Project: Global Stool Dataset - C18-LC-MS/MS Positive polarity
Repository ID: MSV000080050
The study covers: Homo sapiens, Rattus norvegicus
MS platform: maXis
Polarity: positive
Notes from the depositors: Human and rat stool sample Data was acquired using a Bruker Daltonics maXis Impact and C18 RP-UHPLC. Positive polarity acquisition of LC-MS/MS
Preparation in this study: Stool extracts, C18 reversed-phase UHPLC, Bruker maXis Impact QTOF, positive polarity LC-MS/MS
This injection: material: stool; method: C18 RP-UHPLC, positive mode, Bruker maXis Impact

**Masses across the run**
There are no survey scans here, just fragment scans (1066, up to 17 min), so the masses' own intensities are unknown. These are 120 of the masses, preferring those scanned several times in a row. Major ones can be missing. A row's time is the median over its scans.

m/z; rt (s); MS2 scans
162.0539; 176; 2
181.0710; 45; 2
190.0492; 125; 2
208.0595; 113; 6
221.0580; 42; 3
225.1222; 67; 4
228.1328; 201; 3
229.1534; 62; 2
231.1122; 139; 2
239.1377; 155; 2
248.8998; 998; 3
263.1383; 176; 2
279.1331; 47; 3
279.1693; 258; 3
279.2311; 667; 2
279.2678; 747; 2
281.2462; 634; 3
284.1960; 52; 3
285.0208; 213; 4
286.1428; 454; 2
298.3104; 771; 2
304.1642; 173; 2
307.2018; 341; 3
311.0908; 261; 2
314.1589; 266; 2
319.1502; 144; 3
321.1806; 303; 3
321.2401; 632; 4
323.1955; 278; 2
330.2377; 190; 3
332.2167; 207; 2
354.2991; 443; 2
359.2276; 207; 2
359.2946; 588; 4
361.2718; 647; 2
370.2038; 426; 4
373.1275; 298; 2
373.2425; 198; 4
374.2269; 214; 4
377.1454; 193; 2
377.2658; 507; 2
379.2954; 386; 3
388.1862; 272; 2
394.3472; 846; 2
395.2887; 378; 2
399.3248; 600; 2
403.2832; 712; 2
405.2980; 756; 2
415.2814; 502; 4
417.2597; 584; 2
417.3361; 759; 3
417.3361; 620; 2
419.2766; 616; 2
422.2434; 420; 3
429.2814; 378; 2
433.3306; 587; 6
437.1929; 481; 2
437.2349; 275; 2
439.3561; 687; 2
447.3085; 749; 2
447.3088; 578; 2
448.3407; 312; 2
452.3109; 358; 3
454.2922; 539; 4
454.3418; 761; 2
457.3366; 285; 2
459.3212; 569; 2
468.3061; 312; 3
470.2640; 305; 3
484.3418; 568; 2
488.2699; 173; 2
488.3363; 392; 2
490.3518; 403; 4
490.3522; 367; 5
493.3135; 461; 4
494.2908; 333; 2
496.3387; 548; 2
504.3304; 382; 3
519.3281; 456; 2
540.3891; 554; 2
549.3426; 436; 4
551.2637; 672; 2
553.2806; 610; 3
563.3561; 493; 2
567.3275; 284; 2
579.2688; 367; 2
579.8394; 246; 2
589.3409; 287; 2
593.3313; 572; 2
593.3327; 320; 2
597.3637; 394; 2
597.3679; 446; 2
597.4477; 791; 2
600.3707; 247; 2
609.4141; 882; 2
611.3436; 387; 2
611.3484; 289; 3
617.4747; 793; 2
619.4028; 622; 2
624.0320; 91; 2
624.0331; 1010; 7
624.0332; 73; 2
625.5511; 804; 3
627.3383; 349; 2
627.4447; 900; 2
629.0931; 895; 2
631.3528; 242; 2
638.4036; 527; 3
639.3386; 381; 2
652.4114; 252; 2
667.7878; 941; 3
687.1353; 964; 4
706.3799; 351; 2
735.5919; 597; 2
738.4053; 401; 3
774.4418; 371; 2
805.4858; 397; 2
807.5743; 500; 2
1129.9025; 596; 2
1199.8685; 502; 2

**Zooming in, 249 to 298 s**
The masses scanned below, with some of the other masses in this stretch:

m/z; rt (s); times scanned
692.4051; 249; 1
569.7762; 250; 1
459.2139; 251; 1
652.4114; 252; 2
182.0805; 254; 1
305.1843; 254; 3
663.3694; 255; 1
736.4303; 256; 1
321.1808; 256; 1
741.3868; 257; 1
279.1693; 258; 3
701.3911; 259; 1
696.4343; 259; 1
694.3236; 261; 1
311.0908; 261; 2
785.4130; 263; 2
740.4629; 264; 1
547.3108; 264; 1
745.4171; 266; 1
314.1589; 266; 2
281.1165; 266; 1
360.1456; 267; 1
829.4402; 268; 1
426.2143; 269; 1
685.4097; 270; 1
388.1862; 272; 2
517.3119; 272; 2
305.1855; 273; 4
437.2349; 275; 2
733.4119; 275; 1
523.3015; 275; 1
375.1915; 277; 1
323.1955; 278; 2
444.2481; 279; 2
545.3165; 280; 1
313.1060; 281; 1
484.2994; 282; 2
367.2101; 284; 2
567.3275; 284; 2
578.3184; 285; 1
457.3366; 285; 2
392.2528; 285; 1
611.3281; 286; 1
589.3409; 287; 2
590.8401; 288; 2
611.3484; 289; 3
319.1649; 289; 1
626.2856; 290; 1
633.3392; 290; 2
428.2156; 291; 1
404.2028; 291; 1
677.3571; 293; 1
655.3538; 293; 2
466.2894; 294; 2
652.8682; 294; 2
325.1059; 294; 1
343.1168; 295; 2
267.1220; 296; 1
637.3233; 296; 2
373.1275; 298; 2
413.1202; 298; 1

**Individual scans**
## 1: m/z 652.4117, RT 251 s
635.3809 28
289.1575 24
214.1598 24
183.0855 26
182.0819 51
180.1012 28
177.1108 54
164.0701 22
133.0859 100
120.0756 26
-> Ion formula probably C28H62NO15+. A better scan would help confirm this.

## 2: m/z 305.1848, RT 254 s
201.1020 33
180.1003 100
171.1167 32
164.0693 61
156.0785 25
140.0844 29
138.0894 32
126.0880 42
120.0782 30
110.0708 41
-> Ion formula probably C17H25N2O3+. A better scan would help confirm this.

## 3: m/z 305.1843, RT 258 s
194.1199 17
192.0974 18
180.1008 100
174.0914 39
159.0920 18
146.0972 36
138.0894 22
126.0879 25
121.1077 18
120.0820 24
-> No annotation.

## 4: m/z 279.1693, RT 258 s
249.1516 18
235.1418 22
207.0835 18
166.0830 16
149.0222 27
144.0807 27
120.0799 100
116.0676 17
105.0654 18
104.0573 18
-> Composition C15H23N2O3+; not identified further. A better scan would help confirm this.

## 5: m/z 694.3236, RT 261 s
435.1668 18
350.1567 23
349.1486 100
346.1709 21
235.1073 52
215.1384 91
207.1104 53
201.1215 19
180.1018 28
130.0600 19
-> No confident match or formula.

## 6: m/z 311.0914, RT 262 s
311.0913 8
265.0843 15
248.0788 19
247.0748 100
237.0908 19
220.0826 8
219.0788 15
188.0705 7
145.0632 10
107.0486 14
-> Ion C18H15O5+, likely [M+H]+ of C18H14O5; structure open. Estimated probability 0.85.
Peak assignments: m/z 311.0913 C18H15O5+ (precursor); m/z 265.0843 C17H13O3+ (CH2O2 lost); m/z 247.0748 C17H11O2+ (CH2O2 + H2O lost); m/z 237.0908 C16H13O2+ (C2H2O3 lost); m/z 219.0788 C16H11O+ (C2H4O4 lost); m/z 145.0632 C10H9O+ (C8H6O4 lost); m/z 107.0486 C7H7O+

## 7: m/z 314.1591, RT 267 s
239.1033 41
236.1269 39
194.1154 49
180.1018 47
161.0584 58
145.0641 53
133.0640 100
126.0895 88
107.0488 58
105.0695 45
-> Composition C15H24NO6+; not identified further.

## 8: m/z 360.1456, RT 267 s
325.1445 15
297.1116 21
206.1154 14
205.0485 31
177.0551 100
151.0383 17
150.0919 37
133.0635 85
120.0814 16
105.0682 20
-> Unknown.

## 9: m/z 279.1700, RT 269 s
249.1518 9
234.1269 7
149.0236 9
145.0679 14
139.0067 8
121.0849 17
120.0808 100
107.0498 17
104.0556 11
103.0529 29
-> Tentatively Phenylalanylisoleucine, CCC(C)C(NC(=O)C(N)Cc1ccccc1)C(=O)O or a related isomer (C15H22N2O3, [M+H]+). Estimated probability 0.56.
Peak assignments: m/z 120.0808 C8H10N+ (C7H13NO3 lost); m/z 103.0529 C8H7+ (C7H16N2O3 lost)

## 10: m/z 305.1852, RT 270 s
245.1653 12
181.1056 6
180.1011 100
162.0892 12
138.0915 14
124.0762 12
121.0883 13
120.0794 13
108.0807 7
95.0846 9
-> Composition C17H25N2O3+; not identified further. A better scan would help confirm this. Estimated probability 0.96.
Peak assignments: m/z 180.1011 C10H14NO2+ (C7H11NO lost); m/z 138.0915 C8H12NO+ (C9H13NO2 lost); m/z 121.0883 C8H11N+•; m/z 120.0794 C8H10N+ (C9H15NO3 lost); m/z 108.0807 C7H10N+ (C10H15NO3 lost); m/z 95.0846 C7H11+

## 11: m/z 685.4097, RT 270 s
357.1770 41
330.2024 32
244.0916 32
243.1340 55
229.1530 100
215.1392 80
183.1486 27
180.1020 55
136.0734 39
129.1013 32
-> By mass alone: 129.1013 C6H13N2O+.

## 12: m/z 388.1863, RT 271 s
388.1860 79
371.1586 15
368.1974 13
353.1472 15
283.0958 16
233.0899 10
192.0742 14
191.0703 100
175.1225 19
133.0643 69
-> Ion C20H26N3O5+, likely [M+H]+ of C20H25N3O5; structure open. Estimated probability 0.81.
Peak assignments: m/z 388.1860 C20H26N3O5+ (precursor); m/z 371.1586 C20H23N2O5+ (NH3 lost); m/z 353.1472 C20H21N2O4+ (H2O + NH3 lost); m/z 283.0958 C17H15O4+ (C3H11N3O lost); m/z 191.0703 C11H11O3+ (C9H15N3O2 lost); m/z 175.1225 C11H15N2+; m/z 133.0643 C9H9O+

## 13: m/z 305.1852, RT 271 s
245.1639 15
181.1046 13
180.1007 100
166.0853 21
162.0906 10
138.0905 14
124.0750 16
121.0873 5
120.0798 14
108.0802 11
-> Composition C17H25N2O3+; not identified further. Estimated probability 0.98.
Peak assignments: m/z 245.1639 C15H21N2O+ (C2H4O2 lost); m/z 180.1007 C10H14NO2+ (C7H11NO lost); m/z 166.0853 C9H12NO2+ (C8H13NO lost); m/z 162.0906 C10H12NO+ (C7H13NO2 lost); m/z 138.0905 C8H12NO+ (C9H13NO2 lost); m/z 124.0750 C7H10NO+ (C10H15NO2 lost); m/z 120.0798 C8H10N+ (C9H15NO3 lost); m/z 108.0802 C7H10N+ (C10H15NO3 lost)

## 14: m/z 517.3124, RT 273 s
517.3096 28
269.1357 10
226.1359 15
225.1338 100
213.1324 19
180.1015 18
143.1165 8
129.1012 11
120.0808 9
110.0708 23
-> By mass alone: 129.1012 C6H13N2O+, 110.0708 C5H8N3+. Often a marker: 110.0708 (histidine immonium); isomers are possible.

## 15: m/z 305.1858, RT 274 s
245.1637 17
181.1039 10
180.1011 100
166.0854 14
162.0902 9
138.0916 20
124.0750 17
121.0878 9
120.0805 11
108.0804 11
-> Composition C17H25N2O3+; not identified further. Estimated probability 0.98.
Peak assignments: m/z 245.1637 C15H21N2O+ (C2H4O2 lost); m/z 180.1011 C10H14NO2+ (C7H11NO lost); m/z 166.0854 C9H12NO2+ (C8H13NO lost); m/z 162.0902 C10H12NO+ (C7H13NO2 lost); m/z 138.0916 C8H12NO+ (C9H13NO2 lost); m/z 124.0750 C7H10NO+ (C10H15NO2 lost); m/z 120.0805 C8H10N+ (C9H15NO3 lost); m/z 108.0804 C7H10N+ (C10H15NO3 lost)

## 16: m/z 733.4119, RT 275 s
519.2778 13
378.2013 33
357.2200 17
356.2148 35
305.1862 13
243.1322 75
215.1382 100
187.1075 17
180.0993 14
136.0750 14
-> Ion C36H57N6O10+, likely [M+H]+ of C36H56N6O10; structure open. Estimated probability 0.84.
Peak assignments: m/z 519.2778 C26H39N4O7+; m/z 378.2013 C19H28N3O5+; m/z 305.1862 C20H23N3+•; m/z 243.1322 C11H19N2O4+; m/z 215.1382 C10H19N2O3+; m/z 187.1075 C8H15N2O3+; m/z 136.0750 C8H10NO+

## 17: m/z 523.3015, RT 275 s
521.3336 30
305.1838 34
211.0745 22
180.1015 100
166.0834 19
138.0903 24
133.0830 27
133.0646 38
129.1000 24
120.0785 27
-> By mass alone: 138.0903 C8H12NO+.

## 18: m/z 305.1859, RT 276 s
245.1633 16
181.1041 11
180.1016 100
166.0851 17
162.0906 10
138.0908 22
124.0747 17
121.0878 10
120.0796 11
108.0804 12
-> Composition C17H25N2O3+; not identified further. Estimated probability 0.98.
Peak assignments: m/z 245.1633 C15H21N2O+ (C2H4O2 lost); m/z 180.1016 C10H14NO2+ (C7H11NO lost); m/z 166.0851 C9H12NO2+ (C8H13NO lost); m/z 162.0906 C10H12NO+ (C7H13NO2 lost); m/z 138.0908 C8H12NO+ (C9H13NO2 lost); m/z 124.0747 C7H10NO+ (C10H15NO2 lost); m/z 121.0878 C8H11N+•; m/z 120.0796 C8H10N+ (C9H15NO3 lost); m/z 108.0804 C7H10N+ (C10H15NO3 lost)

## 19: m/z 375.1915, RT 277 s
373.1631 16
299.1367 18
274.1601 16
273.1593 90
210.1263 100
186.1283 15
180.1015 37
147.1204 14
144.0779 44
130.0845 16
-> Ion formula probably C20H27N2O5+. A better scan would help confirm this. Estimated probability 0.77.
Peak assignments: m/z 299.1367 C17H19N2O3+ (C3H8O2 lost); m/z 273.1593 C16H21N2O2+ (C4H6O3 lost); m/z 210.1263 C15H16N+ (C5H11NO5 lost); m/z 180.1015 C10H14NO2+ (C10H13NO3 lost)

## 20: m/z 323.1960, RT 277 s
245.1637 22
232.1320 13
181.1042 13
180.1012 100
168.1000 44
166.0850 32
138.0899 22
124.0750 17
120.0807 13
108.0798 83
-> Composition C17H27N2O4+; not identified further. Another ion of the same compound would help confirm this. Estimated probability 0.91.
Peak assignments: m/z 245.1637 C15H21N2O+ (C2H6O3 lost); m/z 232.1320 C14H18NO2+ (C3H9NO2 lost); m/z 180.1012 C10H14NO2+ (C7H13NO2 lost); m/z 166.0850 C9H12NO2+ (C8H15NO2 lost); m/z 138.0899 C8H12NO+ (C9H15NO3 lost); m/z 124.0750 C7H10NO+ (C10H17NO3 lost); m/z 120.0807 C8H10N+; m/z 108.0798 C7H10N+

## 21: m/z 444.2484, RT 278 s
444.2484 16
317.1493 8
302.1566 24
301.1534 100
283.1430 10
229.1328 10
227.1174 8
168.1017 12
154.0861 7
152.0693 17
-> Ion C24H34N3O5+, likely [M+H]+ of C24H33N3O5; structure open. Estimated probability 0.89.
Peak assignments: m/z 444.2484 C24H34N3O5+ (precursor); m/z 301.1534 C17H21N2O3+ (C7H13NO2 lost); m/z 283.1430 C17H19N2O2+ (C7H15NO3 lost); m/z 229.1328 C14H17N2O+; m/z 227.1174 C14H15N2O+; m/z 168.1017 C9H14NO2+; m/z 154.0861 C8H12NO2+; m/z 152.0693 C8H10NO2+

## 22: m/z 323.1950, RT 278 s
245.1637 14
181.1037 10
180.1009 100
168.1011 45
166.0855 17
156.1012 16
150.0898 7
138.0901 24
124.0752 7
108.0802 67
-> Ion formula probably C17H27N2O4+. Estimated probability 0.64.
Peak assignments: m/z 245.1637 C15H21N2O+ (C2H6O3 lost); m/z 180.1009 C10H14NO2+ (C7H13NO2 lost); m/z 168.1011 C9H14NO2+ (C8H13NO2 lost); m/z 166.0855 C9H12NO2+ (C8H15NO2 lost); m/z 156.1012 C8H14NO2+ (C9H13NO2 lost); m/z 150.0898 C9H12NO+ (C8H15NO3 lost); m/z 138.0901 C8H12NO+ (C9H15NO3 lost); m/z 124.0752 C7H10NO+ (C10H17NO3 lost); m/z 108.0802 C7H10N+

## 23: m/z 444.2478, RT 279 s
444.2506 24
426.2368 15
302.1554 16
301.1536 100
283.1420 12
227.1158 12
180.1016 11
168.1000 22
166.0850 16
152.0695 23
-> Ion C24H34N3O5+, likely [M+H]+ of C24H33N3O5; structure open. Estimated probability 0.87. Likely class: Tetrapyrroles and derivatives.
Peak assignments: m/z 444.2506 C24H34N3O5+ (precursor); m/z 426.2368 C24H32N3O4+ (H2O lost); m/z 301.1536 C17H21N2O3+ (C7H13NO2 lost); m/z 283.1420 C17H19N2O2+ (C7H15NO3 lost); m/z 180.1016 C10H14NO2+; m/z 166.0850 C9H12NO2+; m/z 152.0695 C8H10NO2+

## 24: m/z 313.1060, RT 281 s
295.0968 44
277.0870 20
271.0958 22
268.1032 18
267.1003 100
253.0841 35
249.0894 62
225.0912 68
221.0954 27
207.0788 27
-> Ion C18H17O5+, likely [M+H]+ of C18H16O5; structure open. Estimated probability 0.88.
Peak assignments: m/z 271.0958 C16H15O4+ (C2H2O lost); m/z 267.1003 C17H15O3+ (CH2O2 lost); m/z 253.0841 C16H13O3+ (C2H4O2 lost); m/z 249.0894 C17H13O2+ (CH2O2 + H2O lost); m/z 221.0954 C16H13O+ (C2H4O4 lost); m/z 207.0788 C15H11O+ (C3H6O4 lost)

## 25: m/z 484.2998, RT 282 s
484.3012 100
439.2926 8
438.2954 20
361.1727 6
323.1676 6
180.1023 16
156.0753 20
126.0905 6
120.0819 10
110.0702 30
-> By mass alone: 126.0905 C7H12NO+.

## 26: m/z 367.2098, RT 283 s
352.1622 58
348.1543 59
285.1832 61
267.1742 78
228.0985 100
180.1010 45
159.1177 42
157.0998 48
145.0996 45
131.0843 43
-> Not annotated.

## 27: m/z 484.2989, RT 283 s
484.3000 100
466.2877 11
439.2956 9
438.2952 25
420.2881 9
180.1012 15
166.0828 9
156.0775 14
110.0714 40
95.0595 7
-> Precursor loses H2O to 466.2877. By mass alone: 95.0595 C5H7N2+.

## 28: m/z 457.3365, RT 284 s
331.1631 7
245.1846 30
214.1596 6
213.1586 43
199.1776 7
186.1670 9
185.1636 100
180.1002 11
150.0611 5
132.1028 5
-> Ion C23H45N4O5+, likely [M+H]+ of C23H44N4O5; structure open. A better scan would help confirm this. Estimated probability 0.74.
Peak assignments: m/z 245.1846 C12H25N2O3+; m/z 213.1586 C11H21N2O2+; m/z 185.1636 C10H21N2O+; m/z 180.1002 C10H14NO2+

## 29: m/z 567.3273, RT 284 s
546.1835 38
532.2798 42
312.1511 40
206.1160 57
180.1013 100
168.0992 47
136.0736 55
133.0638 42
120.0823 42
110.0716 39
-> By mass alone: 133.0638 C9H9O+.

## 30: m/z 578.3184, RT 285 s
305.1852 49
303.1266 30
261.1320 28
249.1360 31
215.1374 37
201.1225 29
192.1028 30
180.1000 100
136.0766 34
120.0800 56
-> By mass alone: 120.0800 C8H10N+. Often a marker: 120.0800 (phenylalanine immonium); isomers are possible.

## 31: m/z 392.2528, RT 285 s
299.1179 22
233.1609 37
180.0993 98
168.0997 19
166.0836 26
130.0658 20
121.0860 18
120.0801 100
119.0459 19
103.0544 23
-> Ion formula probably C21H34N3O4+. A better scan would help confirm this.

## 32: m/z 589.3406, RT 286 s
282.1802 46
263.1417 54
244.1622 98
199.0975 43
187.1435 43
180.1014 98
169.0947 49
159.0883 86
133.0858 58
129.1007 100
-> By mass alone: 133.0858 C6H13O3+. Often a marker: 133.0858 (polyethylene glycol unit); isomers are possible.

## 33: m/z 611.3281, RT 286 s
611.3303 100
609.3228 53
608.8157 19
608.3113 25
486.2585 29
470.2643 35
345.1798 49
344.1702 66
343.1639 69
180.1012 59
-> No confident match or formula.

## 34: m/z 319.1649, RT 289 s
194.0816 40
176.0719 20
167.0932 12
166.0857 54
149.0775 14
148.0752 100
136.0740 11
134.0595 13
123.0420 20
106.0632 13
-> Ion C17H23N2O4+, likely [M+H]+ of C17H22N2O4; structure open. Estimated probability 0.93.
Peak assignments: m/z 167.0932 C9H13NO2+•; m/z 166.0857 C9H12NO2+ (C8H11NO2 lost); m/z 148.0752 C9H10NO+ (C8H13NO3 lost); m/z 134.0595 C8H8NO+ (C9H15NO3 lost)

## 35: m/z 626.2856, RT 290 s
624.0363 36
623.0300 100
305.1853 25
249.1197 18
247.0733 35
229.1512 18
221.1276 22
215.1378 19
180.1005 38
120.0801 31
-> By mass alone: 120.0801 C8H10N+. Often a marker: 120.0801 (phenylalanine immonium); isomers are possible.

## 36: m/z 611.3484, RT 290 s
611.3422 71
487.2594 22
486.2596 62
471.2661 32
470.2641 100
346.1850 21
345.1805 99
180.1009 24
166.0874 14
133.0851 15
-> By mass alone: 133.0851 C6H13O3+.

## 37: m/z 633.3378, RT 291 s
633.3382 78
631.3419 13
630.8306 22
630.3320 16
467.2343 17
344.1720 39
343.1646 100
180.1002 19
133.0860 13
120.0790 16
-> Not annotated.

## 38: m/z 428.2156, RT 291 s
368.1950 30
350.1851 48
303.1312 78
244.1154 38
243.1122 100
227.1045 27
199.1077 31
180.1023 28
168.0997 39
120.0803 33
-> By mass alone: 120.0803 C8H10N+. Often a marker: 120.0803 (phenylalanine immonium); isomers are possible.

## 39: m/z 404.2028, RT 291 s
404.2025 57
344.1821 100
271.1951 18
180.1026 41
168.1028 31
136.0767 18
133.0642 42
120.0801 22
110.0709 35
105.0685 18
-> Ion formula probably C20H31NNaO6+. A better scan would help confirm this.

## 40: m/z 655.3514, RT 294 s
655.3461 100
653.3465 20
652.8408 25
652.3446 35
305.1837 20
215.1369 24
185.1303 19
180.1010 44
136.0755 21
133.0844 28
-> By mass alone: 136.0755 C8H10NO+. Often a marker: 136.0755 (tyrosine immonium); isomers are possible.

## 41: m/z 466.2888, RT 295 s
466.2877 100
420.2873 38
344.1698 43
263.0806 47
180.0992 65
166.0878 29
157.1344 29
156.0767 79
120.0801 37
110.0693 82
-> By mass alone: 120.0801 C8H10N+. Often a marker: 120.0801 (phenylalanine immonium); isomers are possible.

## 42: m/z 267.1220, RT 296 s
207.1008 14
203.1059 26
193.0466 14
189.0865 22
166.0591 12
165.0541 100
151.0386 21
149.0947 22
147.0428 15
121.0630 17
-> Composition C14H19O5+; not identified further. Estimated probability 0.98.
Peak assignments: m/z 207.1008 C12H15O3+ (C2H4O2 lost); m/z 203.1059 C13H15O2+ (CH2O2 + H2O lost); m/z 165.0541 C9H9O3+ (C5H10O2 lost); m/z 151.0386 C8H7O3+ (C6H12O2 lost); m/z 149.0947 C10H13O+ (C4H6O4 lost); m/z 147.0428 C9H7O2+ (C5H12O3 lost)

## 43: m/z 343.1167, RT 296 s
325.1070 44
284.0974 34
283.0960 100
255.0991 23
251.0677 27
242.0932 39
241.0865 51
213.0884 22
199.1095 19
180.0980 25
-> Ion formula probably C19H19O6+. Some main peaks are unassigned, so the spectrum may be mixed.

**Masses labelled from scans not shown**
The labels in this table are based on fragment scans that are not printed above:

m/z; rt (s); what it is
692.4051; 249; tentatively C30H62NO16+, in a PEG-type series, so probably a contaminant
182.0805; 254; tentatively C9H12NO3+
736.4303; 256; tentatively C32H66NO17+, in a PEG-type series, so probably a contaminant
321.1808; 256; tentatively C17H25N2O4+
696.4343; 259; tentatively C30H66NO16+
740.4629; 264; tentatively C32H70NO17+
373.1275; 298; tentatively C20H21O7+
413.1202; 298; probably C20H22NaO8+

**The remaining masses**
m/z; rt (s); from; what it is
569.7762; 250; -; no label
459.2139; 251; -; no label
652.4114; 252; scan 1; tentatively C28H62NO15+
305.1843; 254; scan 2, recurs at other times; tentatively C17H25N2O3+ (perhaps background, or a peak's tail)
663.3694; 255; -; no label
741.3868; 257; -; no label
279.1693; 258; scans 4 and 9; tentatively Phenylalanylisoleucine or an isomer, C15H22N2O3 [M+H]+
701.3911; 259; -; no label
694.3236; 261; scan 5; no label
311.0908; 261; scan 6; probably C18H14O5 [M+H]+
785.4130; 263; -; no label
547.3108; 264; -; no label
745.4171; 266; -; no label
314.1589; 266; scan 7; probably C15H24NO6+
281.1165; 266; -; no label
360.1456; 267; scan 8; no label
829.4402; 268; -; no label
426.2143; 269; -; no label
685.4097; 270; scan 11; no label
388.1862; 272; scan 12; probably C20H25N3O5 [M+H]+
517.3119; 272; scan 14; no label
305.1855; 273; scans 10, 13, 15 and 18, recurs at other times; probably C17H25N2O3+ (perhaps background, or a peak's tail)
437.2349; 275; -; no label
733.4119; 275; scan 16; probably C36H56N6O10 [M+H]+
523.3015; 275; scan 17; no label
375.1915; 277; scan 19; tentatively C20H27N2O5+
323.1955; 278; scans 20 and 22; probably C17H27N2O4+
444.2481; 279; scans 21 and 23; probably C24H33N3O5 [M+H]+
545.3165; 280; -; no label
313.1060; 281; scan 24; probably C18H16O5 [M+H]+
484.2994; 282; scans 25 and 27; no label
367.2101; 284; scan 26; no label
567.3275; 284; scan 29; no label
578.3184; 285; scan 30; no label
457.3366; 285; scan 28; probably C23H44N4O5 [M+H]+
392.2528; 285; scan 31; tentatively C21H34N3O4+
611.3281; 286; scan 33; no label
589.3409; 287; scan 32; no label
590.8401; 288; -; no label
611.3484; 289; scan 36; no label
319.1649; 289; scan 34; probably C17H22N2O4 [M+H]+
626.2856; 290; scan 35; no label
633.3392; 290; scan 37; no label
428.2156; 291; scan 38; no label
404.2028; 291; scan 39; tentatively C20H31NNaO6+
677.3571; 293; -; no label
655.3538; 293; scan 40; no label
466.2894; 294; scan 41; no label
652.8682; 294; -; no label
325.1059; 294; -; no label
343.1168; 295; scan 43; tentatively C19H19O6+ (the spectrum may be mixed)
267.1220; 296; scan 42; C14H19O5+
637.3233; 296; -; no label